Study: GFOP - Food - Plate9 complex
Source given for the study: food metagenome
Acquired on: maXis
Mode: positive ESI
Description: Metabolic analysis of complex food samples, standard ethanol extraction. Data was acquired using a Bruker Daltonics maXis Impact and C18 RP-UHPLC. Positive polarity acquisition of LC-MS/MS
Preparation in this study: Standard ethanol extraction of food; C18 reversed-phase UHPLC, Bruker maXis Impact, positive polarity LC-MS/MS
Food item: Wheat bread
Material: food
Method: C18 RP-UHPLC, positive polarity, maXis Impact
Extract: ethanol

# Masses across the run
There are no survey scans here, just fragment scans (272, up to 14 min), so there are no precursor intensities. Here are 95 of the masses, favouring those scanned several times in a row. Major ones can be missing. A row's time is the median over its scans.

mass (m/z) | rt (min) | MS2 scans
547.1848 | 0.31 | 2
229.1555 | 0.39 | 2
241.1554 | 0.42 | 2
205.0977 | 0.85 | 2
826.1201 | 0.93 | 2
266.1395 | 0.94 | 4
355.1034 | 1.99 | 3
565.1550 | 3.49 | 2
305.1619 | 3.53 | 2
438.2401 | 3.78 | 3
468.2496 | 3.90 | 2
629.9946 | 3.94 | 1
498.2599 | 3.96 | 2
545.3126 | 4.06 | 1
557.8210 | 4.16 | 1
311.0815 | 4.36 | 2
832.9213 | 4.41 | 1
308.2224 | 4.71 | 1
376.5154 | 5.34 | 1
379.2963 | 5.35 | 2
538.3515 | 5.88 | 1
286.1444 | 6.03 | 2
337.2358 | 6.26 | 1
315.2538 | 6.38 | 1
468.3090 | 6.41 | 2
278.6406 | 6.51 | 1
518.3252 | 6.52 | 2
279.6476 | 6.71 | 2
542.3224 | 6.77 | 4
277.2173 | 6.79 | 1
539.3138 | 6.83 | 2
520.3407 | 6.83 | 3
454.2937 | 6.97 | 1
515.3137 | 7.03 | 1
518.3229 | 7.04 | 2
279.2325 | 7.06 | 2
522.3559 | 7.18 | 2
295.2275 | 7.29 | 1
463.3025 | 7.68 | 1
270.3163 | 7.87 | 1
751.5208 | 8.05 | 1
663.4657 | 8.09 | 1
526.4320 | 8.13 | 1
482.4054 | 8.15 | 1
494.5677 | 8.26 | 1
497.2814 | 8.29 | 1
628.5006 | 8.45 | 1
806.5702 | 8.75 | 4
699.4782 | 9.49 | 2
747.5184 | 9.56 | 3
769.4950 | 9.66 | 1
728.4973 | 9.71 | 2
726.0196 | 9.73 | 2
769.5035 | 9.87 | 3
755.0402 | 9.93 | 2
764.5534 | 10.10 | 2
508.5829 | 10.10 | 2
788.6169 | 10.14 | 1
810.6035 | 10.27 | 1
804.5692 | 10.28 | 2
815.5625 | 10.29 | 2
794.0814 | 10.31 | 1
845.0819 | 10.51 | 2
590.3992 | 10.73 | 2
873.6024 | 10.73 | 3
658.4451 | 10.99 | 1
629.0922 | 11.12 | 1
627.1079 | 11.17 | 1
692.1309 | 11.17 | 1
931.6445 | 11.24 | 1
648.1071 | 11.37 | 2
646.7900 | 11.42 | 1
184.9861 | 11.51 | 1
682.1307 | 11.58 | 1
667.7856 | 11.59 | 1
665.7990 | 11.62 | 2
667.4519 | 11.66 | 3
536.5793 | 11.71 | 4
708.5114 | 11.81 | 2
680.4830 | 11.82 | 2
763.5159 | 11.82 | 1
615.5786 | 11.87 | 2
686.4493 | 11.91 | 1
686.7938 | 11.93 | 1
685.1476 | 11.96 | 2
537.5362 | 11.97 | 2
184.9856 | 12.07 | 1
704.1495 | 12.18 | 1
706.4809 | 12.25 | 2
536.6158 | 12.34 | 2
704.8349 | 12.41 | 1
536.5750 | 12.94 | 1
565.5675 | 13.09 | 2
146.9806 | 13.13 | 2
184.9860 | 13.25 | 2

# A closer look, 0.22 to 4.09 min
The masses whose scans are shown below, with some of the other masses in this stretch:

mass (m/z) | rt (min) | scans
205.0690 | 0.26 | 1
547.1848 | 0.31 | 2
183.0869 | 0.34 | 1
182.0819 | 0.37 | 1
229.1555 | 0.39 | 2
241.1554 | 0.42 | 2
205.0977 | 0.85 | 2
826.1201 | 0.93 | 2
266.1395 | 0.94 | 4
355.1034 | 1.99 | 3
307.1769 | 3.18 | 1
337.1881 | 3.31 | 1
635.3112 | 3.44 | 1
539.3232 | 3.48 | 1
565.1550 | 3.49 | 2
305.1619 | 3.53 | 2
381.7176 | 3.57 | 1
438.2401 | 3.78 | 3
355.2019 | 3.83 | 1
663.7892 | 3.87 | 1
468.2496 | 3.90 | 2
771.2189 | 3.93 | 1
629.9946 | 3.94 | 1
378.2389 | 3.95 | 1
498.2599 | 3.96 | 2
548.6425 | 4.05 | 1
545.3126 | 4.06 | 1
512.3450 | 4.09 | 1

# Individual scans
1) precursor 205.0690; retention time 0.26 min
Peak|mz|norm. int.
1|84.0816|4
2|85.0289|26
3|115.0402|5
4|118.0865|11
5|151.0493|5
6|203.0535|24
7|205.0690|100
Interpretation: Small ions: 84.0816 C5H10N+. Formula: undetermined. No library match.

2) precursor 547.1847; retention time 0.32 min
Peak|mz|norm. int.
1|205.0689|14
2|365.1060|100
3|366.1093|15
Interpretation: Tentative formulas, best first: C31H28N2NaO6+, score 0.17. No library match.

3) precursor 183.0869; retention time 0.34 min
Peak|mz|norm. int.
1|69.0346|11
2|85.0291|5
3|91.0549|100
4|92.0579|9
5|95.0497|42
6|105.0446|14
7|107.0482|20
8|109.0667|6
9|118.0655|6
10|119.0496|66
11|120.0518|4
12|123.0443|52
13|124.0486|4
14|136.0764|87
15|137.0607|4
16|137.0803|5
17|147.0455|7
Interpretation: Ion formula C6H15O6+; adduct and structure open. Much of the strong signal is not assigned to this ion.

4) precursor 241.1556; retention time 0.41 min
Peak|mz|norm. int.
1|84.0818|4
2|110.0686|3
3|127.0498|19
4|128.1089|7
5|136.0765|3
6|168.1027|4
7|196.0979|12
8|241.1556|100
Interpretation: C12H21N2O3+; most likely C12H20N2O3 as [M+H]+. No structure assigned. A better scan would help confirm this. Confidence 0.84.
Peak formulas, by exact mass:
84.0818 = C5H10N+
127.0498 = C5H7N2O2+
136.0765 = C8H10NO+
168.1027 = C9H14NO2+ (loss of C3H7NO)
196.0979 = C10H14NO3+ (loss of C2H7N)
241.1556 = C12H21N2O3+ (precursor)

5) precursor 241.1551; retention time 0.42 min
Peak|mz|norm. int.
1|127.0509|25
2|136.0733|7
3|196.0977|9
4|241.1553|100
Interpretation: C12H21N2O3+; most likely C12H20N2O3 as [M+H]+. No structure assigned. Confidence 0.90.
Peak formulas, by exact mass:
127.0509 = C5H7N2O2+
196.0977 = C10H14NO3+ (loss of C2H7N)
241.1553 = C12H21N2O3+ (precursor)

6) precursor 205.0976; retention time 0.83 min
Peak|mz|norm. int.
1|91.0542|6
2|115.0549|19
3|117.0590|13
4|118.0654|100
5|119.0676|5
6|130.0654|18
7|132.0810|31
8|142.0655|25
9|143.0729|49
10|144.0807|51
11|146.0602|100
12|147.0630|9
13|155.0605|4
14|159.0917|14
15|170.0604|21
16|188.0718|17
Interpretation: Putatively Tryptophan (C11H12N2O2, [M+H]+): OC(=O)C(N)Cc1c[nH]c2ccccc12. Compound class: Indoles and derivatives.
Peak formulas, by exact mass:
91.0542 = C7H7+
115.0549 = C9H7+ (loss of C2H6N2O2)
118.0654 = C8H8N+ (piece *c1c[nH]c2ccccc12)
130.0654 = C9H8N+ indolylmethyl (quinolinium)
132.0810 = C9H10N+ (piece *Cc1c[nH]c2ccccc12)
142.0655 = C10H8N+ (loss of CH5NO2)
143.0729 = C10H9N+•
144.0807 = C10H10N+ (loss of CH3NO2)
146.0602 = C9H8NO+ (loss of C2H5NO)
159.0917 = C10H11N2+ tryptophan immonium
170.0604 = C11H8NO+ (loss of H2O + NH3)
188.0718 = C11H10NO2+ (loss of NH3)

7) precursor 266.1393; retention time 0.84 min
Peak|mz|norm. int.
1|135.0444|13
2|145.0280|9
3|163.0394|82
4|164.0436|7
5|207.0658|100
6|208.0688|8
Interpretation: Tentative: Caffeoylcholine (C14H20NO4, [M]+), C[N+](C)(C)CCOC(=O)C=Cc1ccc(O)c(O)c1, or a close isomer.
Peak formulas, by exact mass:
135.0444 = C8H7O2+
163.0394 = C9H7O3+
207.0658 = C11H11O4+ (loss of C3H9N)

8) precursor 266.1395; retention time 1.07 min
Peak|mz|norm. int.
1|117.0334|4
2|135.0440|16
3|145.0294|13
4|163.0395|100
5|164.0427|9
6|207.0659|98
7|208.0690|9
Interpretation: Caffeoylcholine, C14H20NO4, [M]+, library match (level 2). SMILES C[N+](C)(C)CCOC(=O)C=Cc1ccc(O)c(O)c1.
Peak formulas, by exact mass:
117.0334 = C8H5O+
135.0440 = C8H7O2+ (piece *C=Cc1ccc(O)c(O)c1)
145.0294 = C9H5O2+
163.0395 = C9H7O3+ caffeoyl acylium
207.0659 = C11H11O4+ (piece *CCOC(=O)C=Cc1ccc(O)c(O)c1)

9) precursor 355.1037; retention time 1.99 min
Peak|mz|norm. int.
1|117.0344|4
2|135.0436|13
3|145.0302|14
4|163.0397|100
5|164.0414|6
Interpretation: Chlorogenic Acid, C16H18O9, [M+H]+, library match (level 2). SMILES OC1(C(=O)O)CC(O)C(O)C(OC(=O)C=Cc2ccc(O)c(O)c2)C1 Alternative with the same formula: Cryptochlorogenic acid (O=C(C=Cc1ccc(O)c(O)c1)OC1C(O)CC(O)(C(=O)O)CC1O). Compound class: Organic oxygen compounds > Organooxygen compounds.
Peak formulas, by exact mass:
117.0344 = C8H5O+
135.0436 = C8H7O2+
163.0397 = C9H7O3+

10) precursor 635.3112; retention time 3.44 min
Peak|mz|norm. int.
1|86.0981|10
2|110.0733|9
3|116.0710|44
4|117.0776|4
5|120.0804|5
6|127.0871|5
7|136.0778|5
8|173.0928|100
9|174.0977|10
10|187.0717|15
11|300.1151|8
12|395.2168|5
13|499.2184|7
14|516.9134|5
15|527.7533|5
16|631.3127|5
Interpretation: Small ions: 173.0928 C7H13N2O3+, 127.0871 C6H11N2O+, 116.0710 C5H10NO2+. Formula: undetermined. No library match.

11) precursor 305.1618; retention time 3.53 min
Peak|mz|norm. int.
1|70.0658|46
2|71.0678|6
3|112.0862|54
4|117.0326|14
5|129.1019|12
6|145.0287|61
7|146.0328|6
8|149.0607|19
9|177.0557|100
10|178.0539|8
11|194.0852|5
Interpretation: C15H21N4O3+; most likely C15H20N4O3 as [M+H]+. No structure assigned. Confidence 0.80. Class: Cinnamic acids and derivatives.
Chance of each structure for C15H20N4O3 [M+H]+:
COc1cc(C=CC(=O)NC2CCCN2C(=N)N)ccc1O (in silico), p=0.17
COc1ccc(C=CC(=O)NC2CCCN2C(=N)N)cc1O, p=0.06
other, p=0.77
Peak formulas, by exact mass:
70.0658 = C4H8N+
129.1019 = C6H13N2O+
145.0287 = C9H5O2+
149.0607 = C9H9O2+
177.0557 = C10H9O3+

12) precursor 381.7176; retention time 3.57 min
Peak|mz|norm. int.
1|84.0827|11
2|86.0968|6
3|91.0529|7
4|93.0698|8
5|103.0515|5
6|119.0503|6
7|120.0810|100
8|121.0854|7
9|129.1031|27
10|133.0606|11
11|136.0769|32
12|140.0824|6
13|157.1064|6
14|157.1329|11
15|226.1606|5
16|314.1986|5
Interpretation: Small ions: 140.0824 C6H10N3O+, 129.1031 C6H13N2O+, 120.0810 C8H10N+, 93.0698 C7H9+, 86.0968 C5H12N+. Often a marker: 120.0810 (phenylalanine immonium); isomers are possible. Formula: undetermined. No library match.

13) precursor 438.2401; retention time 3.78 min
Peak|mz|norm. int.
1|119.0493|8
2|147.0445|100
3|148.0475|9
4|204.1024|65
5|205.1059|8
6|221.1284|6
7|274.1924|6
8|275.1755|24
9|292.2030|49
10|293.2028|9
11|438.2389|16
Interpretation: Neutral formula C25H31N3O4 ([M+H]+); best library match Dicoumaroyl Spermidine, SMILES O=C(C=Cc1ccc(O)cc1)NCCCCNCCCNC(=O)C=Cc1ccc(O)cc1.
Peak formulas, by exact mass:
119.0493 = C8H7O+ (piece *C=Cc1ccc(O)cc1)
147.0445 = C9H7O2+ coumaroyl acylium
204.1024 = C12H14NO2+ (piece *CCCNC(=O)C=Cc1ccc(O)cc1)
221.1284 = C12H17N2O2+ (piece *NCCCNC(=O)C=Cc1ccc(O)cc1)
274.1924 = C16H24N3O+
275.1755 = C16H23N2O2+
292.2030 = C16H26N3O2+
293.2028 = C20H25N2+
438.2389 = C25H32N3O4+ (precursor)

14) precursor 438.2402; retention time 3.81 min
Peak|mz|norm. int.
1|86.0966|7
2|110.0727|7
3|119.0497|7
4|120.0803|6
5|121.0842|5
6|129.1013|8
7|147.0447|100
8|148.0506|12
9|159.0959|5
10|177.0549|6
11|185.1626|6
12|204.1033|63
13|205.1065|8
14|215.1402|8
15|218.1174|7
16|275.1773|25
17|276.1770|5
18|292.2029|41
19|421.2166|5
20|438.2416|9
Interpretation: Tentative: Dicoumaroyl Spermidine (C25H31N3O4, [M+H]+), C(=CC(=O)NCCCNCCCCNC(=O)C=Cc1ccc(O)cc1)c1ccc(O)cc1, or a close isomer. Class: Benzenoids > Benzene and substituted derivatives.
Peak formulas, by exact mass:
119.0497 = C8H7O+
147.0447 = C9H7O2+
204.1033 = C12H14NO2+
275.1773 = C16H23N2O2+
292.2029 = C16H26N3O2+
438.2416 = C25H32N3O4+ (precursor)

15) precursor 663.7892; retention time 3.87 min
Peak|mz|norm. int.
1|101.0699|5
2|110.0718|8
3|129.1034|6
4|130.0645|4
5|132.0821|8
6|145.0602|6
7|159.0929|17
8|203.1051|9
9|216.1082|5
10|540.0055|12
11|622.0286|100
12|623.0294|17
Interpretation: Small ions: 159.0929 C10H11N2+, 110.0718 C5H8N3+. Often a marker: 159.0929 (tryptophan immonium); isomers are possible. Formula: undetermined. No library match.

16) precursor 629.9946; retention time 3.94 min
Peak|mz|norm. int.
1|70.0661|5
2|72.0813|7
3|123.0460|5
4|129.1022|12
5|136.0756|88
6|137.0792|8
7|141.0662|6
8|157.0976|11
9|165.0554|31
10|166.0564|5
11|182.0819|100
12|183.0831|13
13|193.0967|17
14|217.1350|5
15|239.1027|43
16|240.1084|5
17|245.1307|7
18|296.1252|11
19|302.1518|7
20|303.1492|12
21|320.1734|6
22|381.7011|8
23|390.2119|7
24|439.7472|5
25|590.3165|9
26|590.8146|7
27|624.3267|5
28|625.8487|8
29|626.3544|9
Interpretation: Small ions: 157.0976 C7H13N2O2+, 141.0662 C6H9N2O2+, 72.0813 C4H10N+. Formula: undetermined. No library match.

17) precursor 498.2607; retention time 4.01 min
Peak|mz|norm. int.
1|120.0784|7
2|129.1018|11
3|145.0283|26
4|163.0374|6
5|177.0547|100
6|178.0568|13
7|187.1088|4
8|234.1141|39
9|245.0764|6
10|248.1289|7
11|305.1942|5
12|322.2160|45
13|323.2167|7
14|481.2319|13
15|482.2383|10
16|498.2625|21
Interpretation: [M+H]+ of C27H35N3O6: Di-feruloyl-spermidine, COc1cc(C=CC(=O)NCCCCNCCCNC(=O)C=Cc2ccc(O)c(OC)c2)ccc1O, or an isomer much like it. Confidence 0.93. Class: Phenols.
Chance of each structure for C27H35N3O6 [M+H]+:
Di-feruloyl-spermidine, COc1cc(C=CC(=O)NCCCCNCCCNC(=O)C=Cc2ccc(O)c(OC)c2)ccc1O, p=0.40
COc1cc(C=CC(=O)NCCCN(CCCCN)C(=O)C=Cc2ccc(O)c(OC)c2)ccc1O, p=0.14
COc1cc(C=CC(=O)NCCCCN(CCCN)C(=O)C=Cc2ccc(O)c(OC)c2)ccc1O, p=0.10
other, p=0.36
Peak formulas, by exact mass:
129.1018 = C6H13N2O+
145.0283 = C9H5O2+
177.0547 = C10H9O3+
187.1088 = C8H15N2O3+
234.1141 = C13H16NO3+
248.1289 = C14H18NO3+
322.2160 = C19H30O4+•
498.2625 = C27H36N3O6+ (precursor)

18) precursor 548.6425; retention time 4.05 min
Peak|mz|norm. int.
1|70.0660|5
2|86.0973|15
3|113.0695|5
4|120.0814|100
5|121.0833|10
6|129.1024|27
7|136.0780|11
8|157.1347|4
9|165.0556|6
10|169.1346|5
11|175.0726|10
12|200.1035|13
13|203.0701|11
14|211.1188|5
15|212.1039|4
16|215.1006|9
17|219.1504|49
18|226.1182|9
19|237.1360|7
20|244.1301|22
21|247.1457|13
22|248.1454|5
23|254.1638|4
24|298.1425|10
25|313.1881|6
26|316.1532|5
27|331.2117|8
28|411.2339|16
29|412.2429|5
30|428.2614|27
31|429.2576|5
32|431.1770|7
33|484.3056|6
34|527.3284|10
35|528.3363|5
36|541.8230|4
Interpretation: Small ions: 129.1024 C6H13N2O+, 120.0814 C8H10N+, 86.0973 C5H12N+. Often a marker: 120.0814 (phenylalanine immonium); isomers are possible. Formula: undetermined. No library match.

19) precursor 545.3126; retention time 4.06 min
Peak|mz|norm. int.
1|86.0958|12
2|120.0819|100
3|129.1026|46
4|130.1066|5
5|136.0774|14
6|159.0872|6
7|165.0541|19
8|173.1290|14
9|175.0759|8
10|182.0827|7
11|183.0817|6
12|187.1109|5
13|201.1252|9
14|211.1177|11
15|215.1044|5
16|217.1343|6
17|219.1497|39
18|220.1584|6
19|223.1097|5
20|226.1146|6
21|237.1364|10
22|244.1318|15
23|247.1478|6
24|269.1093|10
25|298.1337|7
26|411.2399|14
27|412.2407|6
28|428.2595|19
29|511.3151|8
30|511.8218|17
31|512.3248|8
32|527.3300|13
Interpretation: Small ions: 173.1290 C8H17N2O2+, 129.1026 C6H13N2O+. Formula: undetermined. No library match.

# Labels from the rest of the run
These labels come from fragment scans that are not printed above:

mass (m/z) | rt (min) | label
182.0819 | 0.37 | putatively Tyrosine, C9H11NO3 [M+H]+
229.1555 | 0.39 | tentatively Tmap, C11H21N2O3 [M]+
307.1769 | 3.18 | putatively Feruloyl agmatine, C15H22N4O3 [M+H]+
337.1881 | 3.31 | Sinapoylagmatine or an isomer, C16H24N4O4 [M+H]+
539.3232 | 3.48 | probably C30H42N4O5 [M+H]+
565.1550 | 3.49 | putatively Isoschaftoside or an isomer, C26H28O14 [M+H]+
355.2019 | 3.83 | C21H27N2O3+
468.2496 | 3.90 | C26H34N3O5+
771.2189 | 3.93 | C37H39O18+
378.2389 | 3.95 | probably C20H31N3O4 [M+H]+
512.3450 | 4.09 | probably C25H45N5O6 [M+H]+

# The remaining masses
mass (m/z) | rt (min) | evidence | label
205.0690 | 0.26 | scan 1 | unassigned
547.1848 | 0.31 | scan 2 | unassigned
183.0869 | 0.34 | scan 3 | probably C6H15O6+ (the spectrum may be mixed)
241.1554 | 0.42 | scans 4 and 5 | probably C12H20N2O3 [M+H]+
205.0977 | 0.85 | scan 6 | putatively Tryptophan, C11H12N2O2 [M+H]+
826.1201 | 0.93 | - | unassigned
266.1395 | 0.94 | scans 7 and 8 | putatively Caffeoylcholine, C14H20NO4 [M]+
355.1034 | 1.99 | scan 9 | putatively Chlorogenic Acid or an isomer, C16H18O9 [M+H]+
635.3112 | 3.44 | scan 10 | unassigned
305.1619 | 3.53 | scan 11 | probably C15H20N4O3 [M+H]+
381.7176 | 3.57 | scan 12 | unassigned
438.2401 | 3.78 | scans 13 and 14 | putatively Dicoumaroyl Spermidine, C25H31N3O4 [M+H]+
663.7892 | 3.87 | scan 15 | unassigned
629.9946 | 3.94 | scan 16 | unassigned
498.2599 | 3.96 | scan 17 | Di-feruloyl-spermidine or an isomer, C27H35N3O6 [M+H]+
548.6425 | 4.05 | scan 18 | unassigned
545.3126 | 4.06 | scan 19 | unassigned